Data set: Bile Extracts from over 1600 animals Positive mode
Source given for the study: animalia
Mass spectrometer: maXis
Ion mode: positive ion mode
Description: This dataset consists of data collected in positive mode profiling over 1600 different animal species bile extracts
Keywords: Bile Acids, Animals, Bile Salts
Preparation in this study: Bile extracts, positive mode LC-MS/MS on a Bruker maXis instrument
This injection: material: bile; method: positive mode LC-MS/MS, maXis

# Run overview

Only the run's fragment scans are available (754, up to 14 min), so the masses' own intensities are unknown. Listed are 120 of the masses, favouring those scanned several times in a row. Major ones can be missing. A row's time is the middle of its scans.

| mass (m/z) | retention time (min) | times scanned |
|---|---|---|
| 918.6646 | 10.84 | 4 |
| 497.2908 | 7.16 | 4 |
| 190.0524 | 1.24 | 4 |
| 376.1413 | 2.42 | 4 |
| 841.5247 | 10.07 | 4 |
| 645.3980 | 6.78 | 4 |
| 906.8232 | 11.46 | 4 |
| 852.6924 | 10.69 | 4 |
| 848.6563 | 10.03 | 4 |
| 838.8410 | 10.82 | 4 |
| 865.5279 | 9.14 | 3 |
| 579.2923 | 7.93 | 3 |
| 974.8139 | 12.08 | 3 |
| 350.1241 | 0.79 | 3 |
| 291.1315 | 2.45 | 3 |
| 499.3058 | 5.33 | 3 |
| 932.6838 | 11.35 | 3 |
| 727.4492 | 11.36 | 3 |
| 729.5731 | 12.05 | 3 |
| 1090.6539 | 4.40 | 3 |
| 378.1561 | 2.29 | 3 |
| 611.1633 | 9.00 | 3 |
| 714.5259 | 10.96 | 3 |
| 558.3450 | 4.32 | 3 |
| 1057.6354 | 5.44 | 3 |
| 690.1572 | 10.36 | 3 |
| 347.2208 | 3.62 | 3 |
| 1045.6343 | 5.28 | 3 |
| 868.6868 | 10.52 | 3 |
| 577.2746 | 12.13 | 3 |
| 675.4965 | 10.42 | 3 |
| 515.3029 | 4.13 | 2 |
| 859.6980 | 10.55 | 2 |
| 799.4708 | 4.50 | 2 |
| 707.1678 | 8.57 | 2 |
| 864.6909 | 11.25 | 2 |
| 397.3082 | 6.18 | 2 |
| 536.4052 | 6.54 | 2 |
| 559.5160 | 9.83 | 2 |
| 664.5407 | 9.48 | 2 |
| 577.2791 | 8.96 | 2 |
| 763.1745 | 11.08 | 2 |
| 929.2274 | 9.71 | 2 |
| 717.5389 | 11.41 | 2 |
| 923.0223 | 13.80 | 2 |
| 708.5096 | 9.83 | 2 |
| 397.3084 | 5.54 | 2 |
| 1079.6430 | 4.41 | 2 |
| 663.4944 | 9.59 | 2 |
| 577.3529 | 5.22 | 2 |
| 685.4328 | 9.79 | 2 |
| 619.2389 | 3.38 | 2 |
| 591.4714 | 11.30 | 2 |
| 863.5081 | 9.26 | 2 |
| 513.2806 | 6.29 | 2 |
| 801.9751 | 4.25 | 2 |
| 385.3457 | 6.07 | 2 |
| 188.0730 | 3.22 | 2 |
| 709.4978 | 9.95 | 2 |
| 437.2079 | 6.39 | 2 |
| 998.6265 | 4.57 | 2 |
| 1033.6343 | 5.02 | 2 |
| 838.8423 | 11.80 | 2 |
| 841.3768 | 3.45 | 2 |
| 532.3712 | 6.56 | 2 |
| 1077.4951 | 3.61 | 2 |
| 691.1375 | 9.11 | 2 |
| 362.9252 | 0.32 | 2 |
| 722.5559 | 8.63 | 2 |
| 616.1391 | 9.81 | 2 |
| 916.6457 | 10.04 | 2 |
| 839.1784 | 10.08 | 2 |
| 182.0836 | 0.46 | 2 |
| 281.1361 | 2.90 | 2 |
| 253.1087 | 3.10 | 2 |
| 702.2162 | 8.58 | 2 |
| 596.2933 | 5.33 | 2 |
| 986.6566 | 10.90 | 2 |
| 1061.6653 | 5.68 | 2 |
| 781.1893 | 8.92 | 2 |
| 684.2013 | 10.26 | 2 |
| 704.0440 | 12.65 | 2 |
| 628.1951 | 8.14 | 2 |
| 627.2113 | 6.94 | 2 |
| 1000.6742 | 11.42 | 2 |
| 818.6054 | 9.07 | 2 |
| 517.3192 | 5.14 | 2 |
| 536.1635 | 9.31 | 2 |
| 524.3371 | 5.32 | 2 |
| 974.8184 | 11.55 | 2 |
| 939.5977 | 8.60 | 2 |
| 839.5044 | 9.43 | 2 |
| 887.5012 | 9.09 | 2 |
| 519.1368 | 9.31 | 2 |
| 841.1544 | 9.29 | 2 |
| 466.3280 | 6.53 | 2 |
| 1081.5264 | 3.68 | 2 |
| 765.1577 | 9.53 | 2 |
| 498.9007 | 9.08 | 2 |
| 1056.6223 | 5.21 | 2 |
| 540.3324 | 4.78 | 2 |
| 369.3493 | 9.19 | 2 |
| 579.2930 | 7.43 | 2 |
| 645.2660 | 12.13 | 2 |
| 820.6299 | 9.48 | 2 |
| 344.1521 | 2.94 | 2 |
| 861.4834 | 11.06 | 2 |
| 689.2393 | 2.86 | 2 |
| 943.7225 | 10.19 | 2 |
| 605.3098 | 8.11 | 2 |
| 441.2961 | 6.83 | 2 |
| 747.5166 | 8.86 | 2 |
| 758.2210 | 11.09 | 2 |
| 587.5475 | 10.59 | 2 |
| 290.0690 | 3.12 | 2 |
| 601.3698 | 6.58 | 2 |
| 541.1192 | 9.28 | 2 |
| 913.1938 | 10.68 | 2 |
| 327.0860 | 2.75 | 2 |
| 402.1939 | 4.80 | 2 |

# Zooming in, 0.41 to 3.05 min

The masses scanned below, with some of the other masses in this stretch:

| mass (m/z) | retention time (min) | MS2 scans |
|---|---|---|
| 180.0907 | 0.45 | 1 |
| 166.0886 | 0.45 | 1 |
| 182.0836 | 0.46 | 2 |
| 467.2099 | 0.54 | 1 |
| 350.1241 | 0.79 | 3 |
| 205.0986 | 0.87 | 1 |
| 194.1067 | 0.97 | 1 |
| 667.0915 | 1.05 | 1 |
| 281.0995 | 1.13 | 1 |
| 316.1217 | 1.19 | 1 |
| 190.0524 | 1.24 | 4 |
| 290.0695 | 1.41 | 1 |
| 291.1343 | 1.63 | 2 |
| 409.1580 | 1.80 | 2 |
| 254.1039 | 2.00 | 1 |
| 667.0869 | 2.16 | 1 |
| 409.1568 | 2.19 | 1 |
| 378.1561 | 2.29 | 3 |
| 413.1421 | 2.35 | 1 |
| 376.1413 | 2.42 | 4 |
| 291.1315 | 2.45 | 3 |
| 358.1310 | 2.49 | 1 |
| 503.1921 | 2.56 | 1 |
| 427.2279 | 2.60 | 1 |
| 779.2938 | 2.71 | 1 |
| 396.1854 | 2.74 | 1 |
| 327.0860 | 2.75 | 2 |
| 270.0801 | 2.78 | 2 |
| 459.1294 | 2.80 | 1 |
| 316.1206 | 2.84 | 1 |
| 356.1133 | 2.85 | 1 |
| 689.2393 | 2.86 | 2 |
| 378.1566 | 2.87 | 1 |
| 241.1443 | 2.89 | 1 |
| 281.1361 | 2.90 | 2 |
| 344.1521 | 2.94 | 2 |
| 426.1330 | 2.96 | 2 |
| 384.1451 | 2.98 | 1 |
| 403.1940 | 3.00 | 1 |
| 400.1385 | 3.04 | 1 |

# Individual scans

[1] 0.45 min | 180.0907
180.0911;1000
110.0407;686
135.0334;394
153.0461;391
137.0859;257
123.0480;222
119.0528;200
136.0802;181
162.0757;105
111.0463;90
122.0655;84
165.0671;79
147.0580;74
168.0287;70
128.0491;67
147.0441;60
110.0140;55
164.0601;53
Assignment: Losses from the precursor: HNCO to 137.0859, C2H7N to 135.0334. Formula: undetermined. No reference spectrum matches.

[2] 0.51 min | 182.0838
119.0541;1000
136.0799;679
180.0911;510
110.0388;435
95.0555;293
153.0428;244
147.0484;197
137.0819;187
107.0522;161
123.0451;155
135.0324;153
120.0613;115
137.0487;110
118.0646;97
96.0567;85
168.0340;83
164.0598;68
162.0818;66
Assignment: Losses from the precursor: CH2O2 to 136.0799, C2H5NO2 to 107.0522. Formula: undetermined. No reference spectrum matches.

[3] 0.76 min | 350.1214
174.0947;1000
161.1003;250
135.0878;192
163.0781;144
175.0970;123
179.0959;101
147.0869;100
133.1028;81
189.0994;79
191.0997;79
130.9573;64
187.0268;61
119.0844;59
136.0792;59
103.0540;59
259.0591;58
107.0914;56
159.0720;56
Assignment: Best ion formula, uncertain: C17H20NO7+. This ion alone may not settle the call. Much of the strong signal is not assigned to this ion.

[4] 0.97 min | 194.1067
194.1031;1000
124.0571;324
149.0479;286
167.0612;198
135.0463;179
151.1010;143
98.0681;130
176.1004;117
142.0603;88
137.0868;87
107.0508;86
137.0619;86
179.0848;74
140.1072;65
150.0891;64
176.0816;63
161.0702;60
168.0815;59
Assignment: Losses from the precursor: HNCO to 151.1010, C2H7N to 149.0479. Formula: undetermined. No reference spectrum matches.

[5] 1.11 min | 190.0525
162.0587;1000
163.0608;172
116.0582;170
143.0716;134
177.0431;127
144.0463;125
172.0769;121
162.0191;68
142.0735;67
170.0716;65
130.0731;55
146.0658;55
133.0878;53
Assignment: Best ion formula, uncertain: C7H12NO3S+. (p = 0.55).
Peak assignments:
- 143.0716 C7H11O3+ (HNS lost)
- 144.0463 C6H10NOS+ (CH2O2 lost)
- 162.0587 C6H12NO2S+ (CO lost)

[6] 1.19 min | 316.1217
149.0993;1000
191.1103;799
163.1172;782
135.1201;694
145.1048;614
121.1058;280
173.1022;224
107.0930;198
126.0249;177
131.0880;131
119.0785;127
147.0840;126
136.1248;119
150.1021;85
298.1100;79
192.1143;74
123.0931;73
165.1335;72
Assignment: Formula: undetermined. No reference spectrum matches.

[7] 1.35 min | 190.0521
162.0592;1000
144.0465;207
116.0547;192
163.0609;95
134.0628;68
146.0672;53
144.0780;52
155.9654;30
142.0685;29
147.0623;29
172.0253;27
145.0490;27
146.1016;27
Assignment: C7H12NO3S+; most likely C7H11NO3S as [M+H]+. No structure assigned. A better scan would help confirm this. (p = 0.90).
Peak assignments:
- 134.0628 C5H12NOS+ (C2O2 lost)
- 144.0465 C6H10NOS+ (CH2O2 lost)
- 162.0592 C6H12NO2S+ (CO lost)
Candidates for C7H11NO3S [M+H]+, with the chance of each:
- 10% CC(NC1CCSC1=O)C(=O)O
- 9% CC1(C)SCC(C(=O)O)N1C=O
- 4% 3-[formyl(methyl)amino]thiolane-3-carboxylic acid, CN(C=O)C1(C(=O)O)CCSC1
- 3% 3-formyl-5,5-dimethyl-1,3-thiazolidine-4-carboxylic acid, CC1(C)SCN(C=O)C1C(=O)O
- 3% 6,6-dimethyl-5-oxothiomorpholine-3-carboxylic acid, CC1(C)SCC(C(=O)O)NC1=O
- 71% something else

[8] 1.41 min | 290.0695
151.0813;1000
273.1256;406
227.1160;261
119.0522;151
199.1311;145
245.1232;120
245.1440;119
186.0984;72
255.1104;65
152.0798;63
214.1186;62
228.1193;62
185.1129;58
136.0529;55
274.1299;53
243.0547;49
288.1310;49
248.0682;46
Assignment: Best ion formula, uncertain: C11H16NO6S+. A better scan would help confirm this. Much of the strong signal is not assigned to this ion.

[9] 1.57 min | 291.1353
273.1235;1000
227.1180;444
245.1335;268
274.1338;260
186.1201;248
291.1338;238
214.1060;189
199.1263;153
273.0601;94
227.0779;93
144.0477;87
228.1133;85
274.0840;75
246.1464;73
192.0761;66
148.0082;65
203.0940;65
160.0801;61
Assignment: C15H19N2O4+; most likely C15H18N2O4 as [M+H]+. No structure assigned. A better scan would help confirm this. (p = 0.80).
Peak assignments:
- 214.1060 C10H16NO4+ (C5H3N lost)
- 227.1180 C14H15N2O+ (CH2O2 + H2O lost)
- 273.1235 C15H17N2O3+ (H2O lost)
- 291.1338 C15H19N2O4+ (precursor)

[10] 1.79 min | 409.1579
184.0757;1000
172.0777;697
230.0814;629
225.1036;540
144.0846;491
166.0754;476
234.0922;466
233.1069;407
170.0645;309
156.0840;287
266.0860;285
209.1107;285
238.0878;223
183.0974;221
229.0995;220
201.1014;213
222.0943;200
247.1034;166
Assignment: Losses from the precursor: C6H10O5 to 247.1034. Tentative formulas, best first: C23H25N2O3S+, score 0.19. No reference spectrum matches.

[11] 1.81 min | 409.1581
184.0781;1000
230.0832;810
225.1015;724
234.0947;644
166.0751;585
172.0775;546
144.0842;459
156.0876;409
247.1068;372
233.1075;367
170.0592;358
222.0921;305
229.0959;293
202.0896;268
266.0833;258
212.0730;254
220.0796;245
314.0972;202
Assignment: C19H25N2O8+; most likely C19H24N2O8 as [M+H]+. No structure assigned. A better scan would help confirm this. (p = 0.89).
Peak assignments:
- 170.0592 C11H8NO+
- 220.0796 C8H14NO6+
- 222.0921 C15H12NO+
- 225.1015 C14H13N2O+
- 229.0959 C13H13N2O2+
- 233.1075 C16H13N2+
- 234.0947 C9H16NO6+
- 247.1068 C13H15N2O3+
- 266.0833 C16H12NO3+

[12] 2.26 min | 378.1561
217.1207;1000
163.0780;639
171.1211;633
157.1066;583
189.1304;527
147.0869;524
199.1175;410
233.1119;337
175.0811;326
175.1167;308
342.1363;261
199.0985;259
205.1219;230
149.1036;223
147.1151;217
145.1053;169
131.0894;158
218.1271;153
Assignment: Losses from the precursor: 2 H2O to 342.1363. Formula: undetermined. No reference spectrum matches.

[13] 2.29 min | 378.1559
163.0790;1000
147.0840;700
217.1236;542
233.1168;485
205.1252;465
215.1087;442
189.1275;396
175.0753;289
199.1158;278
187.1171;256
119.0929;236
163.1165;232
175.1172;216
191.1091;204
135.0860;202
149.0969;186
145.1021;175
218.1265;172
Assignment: Losses from the precursor: C8H13NO5 to 175.0753. Formula: undetermined. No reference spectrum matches.

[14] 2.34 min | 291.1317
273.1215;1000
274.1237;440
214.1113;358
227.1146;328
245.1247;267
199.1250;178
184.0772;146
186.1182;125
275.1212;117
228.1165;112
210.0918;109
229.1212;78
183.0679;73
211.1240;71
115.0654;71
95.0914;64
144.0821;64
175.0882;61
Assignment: C15H19N2O4+; most likely C15H18N2O4 as [M+H]+. No structure assigned. A better scan would help confirm this. (p = 0.82).
Peak assignments:
- 144.0821 C10H10N+
- 184.0772 C12H10NO+
- 210.0918 C14H12NO+
- 211.1240 C14H15N2+ (CH4O4 lost)
- 273.1215 C15H17N2O3+ (H2O lost)
Candidates for C15H18N2O4 [M+H]+, with the chance of each:
- 25% Cc1[nH]c(C(=O)O)c(C)c1Cc1c(C)[nH]c(C(=O)O)c1C
- 5% Cc1c(Cc2[nH]c(C(=O)O)c(C)c2C)[nH]c(C(=O)O)c1C
- 3% COc1ccc2nc(CC(C)(C)CC(=O)O)c[n+]([O-])c2c1
- 67% something else

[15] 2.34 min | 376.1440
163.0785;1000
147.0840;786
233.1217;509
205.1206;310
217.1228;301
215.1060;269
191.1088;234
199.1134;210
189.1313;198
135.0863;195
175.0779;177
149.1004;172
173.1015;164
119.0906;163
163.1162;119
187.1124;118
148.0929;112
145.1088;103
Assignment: Best ion formula, uncertain: C16H26NO7S+. A better scan would help confirm this. (p = 0.73).
Peak assignments:
- 147.0840 C7H15OS+
- 149.1004 C7H17OS+
- 163.0785 C7H15O2S+
- 163.1162 C8H19OS+
- 175.0779 C8H15O2S+
- 187.1124 C13H15O+
- 189.1313 C10H21OS+
- 191.1088 C9H19O2S+
- 205.1206 C13H17O2+
- 215.1060 C14H15O2+
- 217.1228 C14H17O2+
- 233.1217 C11H21O3S+

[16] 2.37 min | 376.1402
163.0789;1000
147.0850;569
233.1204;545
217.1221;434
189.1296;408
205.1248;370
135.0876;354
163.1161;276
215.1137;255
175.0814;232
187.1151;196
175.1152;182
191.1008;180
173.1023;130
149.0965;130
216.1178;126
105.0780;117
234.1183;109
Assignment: C16H26NO7S+; most likely C16H25NO7S as [M+H]+. No structure assigned. A better scan would help confirm this. (p = 0.70).
Peak assignments:
- 147.0850 C7H15OS+
- 149.0965 C10H13O+
- 163.0789 C7H15O2S+
- 163.1161 C8H19OS+
- 175.1152 C9H19OS+
- 187.1151 C10H19OS+
- 189.1296 C10H21OS+
- 205.1248 C10H21O2S+
- 217.1221 C14H17O2+
- 233.1204 C11H21O3S+

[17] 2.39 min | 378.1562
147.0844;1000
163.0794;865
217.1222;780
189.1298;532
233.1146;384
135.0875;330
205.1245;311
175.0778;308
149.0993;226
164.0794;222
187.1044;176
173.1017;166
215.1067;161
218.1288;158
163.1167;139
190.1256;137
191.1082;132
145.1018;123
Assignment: Losses from the precursor: C8H13NO5 to 175.0778. Fragments with one fitting formula: 145.1018 C11H13+. Formula: undetermined. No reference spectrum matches.

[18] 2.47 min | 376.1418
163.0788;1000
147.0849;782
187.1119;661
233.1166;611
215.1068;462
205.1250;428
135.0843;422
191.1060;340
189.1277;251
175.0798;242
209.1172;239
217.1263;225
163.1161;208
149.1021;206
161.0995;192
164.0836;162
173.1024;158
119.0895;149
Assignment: Best ion formula, uncertain: C16H26NO7S+. (p = 0.87).
Peak assignments:
- 119.0895 C6H15S+
- 135.0843 C6H15OS+
- 147.0849 C7H15OS+
- 161.0995 C8H17OS+
- 163.0788 C7H15O2S+
- 163.1161 C8H19OS+
- 175.0798 C8H15O2S+
- 187.1119 C13H15O+
- 189.1277 C13H17O+
- 191.1060 C12H15O2+
- 205.1250 C10H21O2S+
- 209.1172 C12H17O3+
- 215.1068 C14H15O2+
- 217.1263 C11H21O2S+
- 233.1166 C14H17O3+

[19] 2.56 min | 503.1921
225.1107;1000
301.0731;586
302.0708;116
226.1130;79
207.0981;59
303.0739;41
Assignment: Tentative formulas, best first: C25H32N2O7P+, score 0.10. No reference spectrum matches.

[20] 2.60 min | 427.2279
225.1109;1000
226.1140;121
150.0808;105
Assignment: Best ion formula, uncertain: C20H36NaO8+. (p = 0.78)

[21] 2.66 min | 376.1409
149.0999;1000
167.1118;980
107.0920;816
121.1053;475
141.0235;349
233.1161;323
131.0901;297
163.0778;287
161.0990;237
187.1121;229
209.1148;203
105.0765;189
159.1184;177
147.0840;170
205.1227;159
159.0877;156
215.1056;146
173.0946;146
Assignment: C16H26NO7S+; most likely C16H25NO7S as [M+H]+. No structure assigned. A better scan would help confirm this. (p = 0.70).
Peak assignments:
- 131.0901 C7H15S+
- 147.0840 C7H15OS+
- 149.0999 C7H17OS+
- 159.1184 C9H19S+
- 161.0990 C8H17OS+
- 163.0778 C7H15O2S+
- 173.0946 C12H13O+
- 187.1121 C13H15O+
- 205.1227 C13H17O2+
- 209.1148 C12H17O3+
- 215.1056 C14H15O2+
- 233.1161 C14H17O3+

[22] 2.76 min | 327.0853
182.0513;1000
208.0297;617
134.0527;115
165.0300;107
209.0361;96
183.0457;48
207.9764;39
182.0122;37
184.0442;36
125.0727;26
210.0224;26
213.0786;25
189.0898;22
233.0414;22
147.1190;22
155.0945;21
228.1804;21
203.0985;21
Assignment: Tentatively CSc1nc(NC(=O)NC(C(=O)O)C(C)O)c2[nH]cnc2n1 (C11H14N6O4S, [M+H]+). (p = 0.52).
Peak assignments:
- 165.0300 C7H5N2O3+
Candidates for C11H14N6O4S [M+H]+, with the chance of each:
- 52% CSc1nc(NC(=O)NC(C(=O)O)C(C)O)c2[nH]cnc2n1
- 48% something else

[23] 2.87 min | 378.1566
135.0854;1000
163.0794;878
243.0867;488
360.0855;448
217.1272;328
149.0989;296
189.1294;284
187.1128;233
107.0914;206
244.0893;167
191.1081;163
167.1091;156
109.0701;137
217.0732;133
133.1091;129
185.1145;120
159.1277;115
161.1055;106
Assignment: Best ion formula, uncertain: C16H28NO7S+. This ion alone may not settle the call. (p = 0.54).
Peak assignments:
- 149.0989 C7H17OS+
- 163.0794 C7H15O2S+
- 187.1128 C13H15O+
- 189.1294 C10H21OS+
- 217.1272 C11H21O2S+
- 243.0867 C11H15O6+

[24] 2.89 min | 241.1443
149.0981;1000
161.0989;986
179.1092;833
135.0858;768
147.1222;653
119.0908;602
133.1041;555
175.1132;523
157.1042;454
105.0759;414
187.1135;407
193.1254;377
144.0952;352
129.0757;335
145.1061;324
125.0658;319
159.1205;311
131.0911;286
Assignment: Losses from the precursor: 3 H2O to 187.1135. Formula: undetermined. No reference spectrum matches.

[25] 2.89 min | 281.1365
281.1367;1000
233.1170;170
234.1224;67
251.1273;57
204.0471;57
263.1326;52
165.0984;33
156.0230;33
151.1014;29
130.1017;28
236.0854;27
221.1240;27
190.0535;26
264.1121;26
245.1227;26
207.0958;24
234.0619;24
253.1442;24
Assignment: Losses from the precursor: NH3 to 264.1121, CH2O to 251.1273. Tentative formulas, best first: C15H21O5+, score 0.19. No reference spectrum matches.

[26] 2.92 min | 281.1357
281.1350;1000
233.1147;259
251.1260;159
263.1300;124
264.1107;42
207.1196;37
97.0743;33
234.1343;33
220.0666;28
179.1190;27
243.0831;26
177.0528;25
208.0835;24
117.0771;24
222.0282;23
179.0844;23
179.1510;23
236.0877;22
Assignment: Losses from the precursor: NH3 to 264.1107, CH2O to 251.1260. Formula: undetermined. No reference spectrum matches.

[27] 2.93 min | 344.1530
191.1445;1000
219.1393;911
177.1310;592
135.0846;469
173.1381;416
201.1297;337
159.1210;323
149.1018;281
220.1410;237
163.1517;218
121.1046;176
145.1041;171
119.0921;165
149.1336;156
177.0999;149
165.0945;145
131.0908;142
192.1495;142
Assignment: Best ion formula, uncertain: C16H26NO5S+. (p = 0.54).
Peak assignments:
- 135.0846 C6H15OS+
- 145.1041 C8H17S+
- 149.1336 C11H17+
- 159.1210 C9H19S+
- 165.0945 C7H17O2S+
- 177.1310 C9H21OS+
- 201.1297 C11H21OS+

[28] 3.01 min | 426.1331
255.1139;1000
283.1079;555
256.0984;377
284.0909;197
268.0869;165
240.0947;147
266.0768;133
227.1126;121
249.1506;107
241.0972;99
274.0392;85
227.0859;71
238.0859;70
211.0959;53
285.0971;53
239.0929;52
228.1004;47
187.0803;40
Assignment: Tentative formulas, best first: C21H25NNaO5S+, score 0.12. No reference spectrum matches.

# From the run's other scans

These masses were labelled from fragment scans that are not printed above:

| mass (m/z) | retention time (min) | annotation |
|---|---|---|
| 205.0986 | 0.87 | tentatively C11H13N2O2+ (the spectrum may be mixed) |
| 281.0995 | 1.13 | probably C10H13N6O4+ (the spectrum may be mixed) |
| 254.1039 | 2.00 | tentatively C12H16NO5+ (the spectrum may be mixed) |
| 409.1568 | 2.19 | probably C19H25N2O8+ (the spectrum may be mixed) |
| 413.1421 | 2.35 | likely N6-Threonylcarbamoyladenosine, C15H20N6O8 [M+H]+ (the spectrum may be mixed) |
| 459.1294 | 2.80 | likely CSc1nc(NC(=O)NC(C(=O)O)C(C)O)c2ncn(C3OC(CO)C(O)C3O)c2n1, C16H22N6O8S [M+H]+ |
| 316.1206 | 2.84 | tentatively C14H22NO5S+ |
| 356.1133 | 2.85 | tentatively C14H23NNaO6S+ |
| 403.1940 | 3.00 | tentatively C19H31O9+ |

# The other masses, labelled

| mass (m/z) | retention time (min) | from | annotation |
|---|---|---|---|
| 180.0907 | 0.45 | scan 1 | unknown |
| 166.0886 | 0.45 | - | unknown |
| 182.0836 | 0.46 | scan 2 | unknown |
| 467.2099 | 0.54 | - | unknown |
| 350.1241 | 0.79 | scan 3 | tentatively C17H20NO7+ (the spectrum may be mixed) |
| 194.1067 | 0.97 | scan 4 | unknown |
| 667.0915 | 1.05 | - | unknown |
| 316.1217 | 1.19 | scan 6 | unknown |
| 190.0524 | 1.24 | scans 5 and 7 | probably C7H11NO3S [M+H]+ |
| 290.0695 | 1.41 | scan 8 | tentatively C11H16NO6S+ (the spectrum may be mixed) |
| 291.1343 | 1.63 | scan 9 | probably C15H18N2O4 [M+H]+ |
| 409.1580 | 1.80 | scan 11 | probably C19H24N2O8 [M+H]+ |
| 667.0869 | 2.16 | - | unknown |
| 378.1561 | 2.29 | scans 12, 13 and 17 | unknown |
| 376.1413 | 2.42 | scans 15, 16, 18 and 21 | probably C16H25NO7S [M+H]+ |
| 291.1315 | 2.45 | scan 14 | probably C15H18N2O4 [M+H]+ |
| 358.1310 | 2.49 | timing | probably [M+H-H2O]+ of the molecule that gives 376.1413 (C16H25NO7S) |
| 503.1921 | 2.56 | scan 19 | unknown |
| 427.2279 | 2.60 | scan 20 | tentatively C20H36NaO8+ |
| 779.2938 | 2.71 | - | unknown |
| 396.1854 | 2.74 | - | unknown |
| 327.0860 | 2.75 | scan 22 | tentatively CSc1nc(NC(=O)NC(C(=O)O)C(C)O)c2[nH]cnc2n1, C11H14N6O4S [M+H]+ |
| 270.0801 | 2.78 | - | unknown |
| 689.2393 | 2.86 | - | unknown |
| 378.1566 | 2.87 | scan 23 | tentatively C16H28NO7S+ |
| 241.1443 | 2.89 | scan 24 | unknown |
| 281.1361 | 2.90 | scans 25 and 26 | unknown |
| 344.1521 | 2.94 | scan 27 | tentatively C16H26NO5S+ |
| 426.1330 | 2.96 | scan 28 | unknown |
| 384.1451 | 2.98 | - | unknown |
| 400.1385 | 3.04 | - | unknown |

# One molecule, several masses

- At 2.42 min, 2 masses probably come from one molecule, C16H25NO7S: 376.1413 [M+H]+ and 358.1310 [M+H-H2O]+.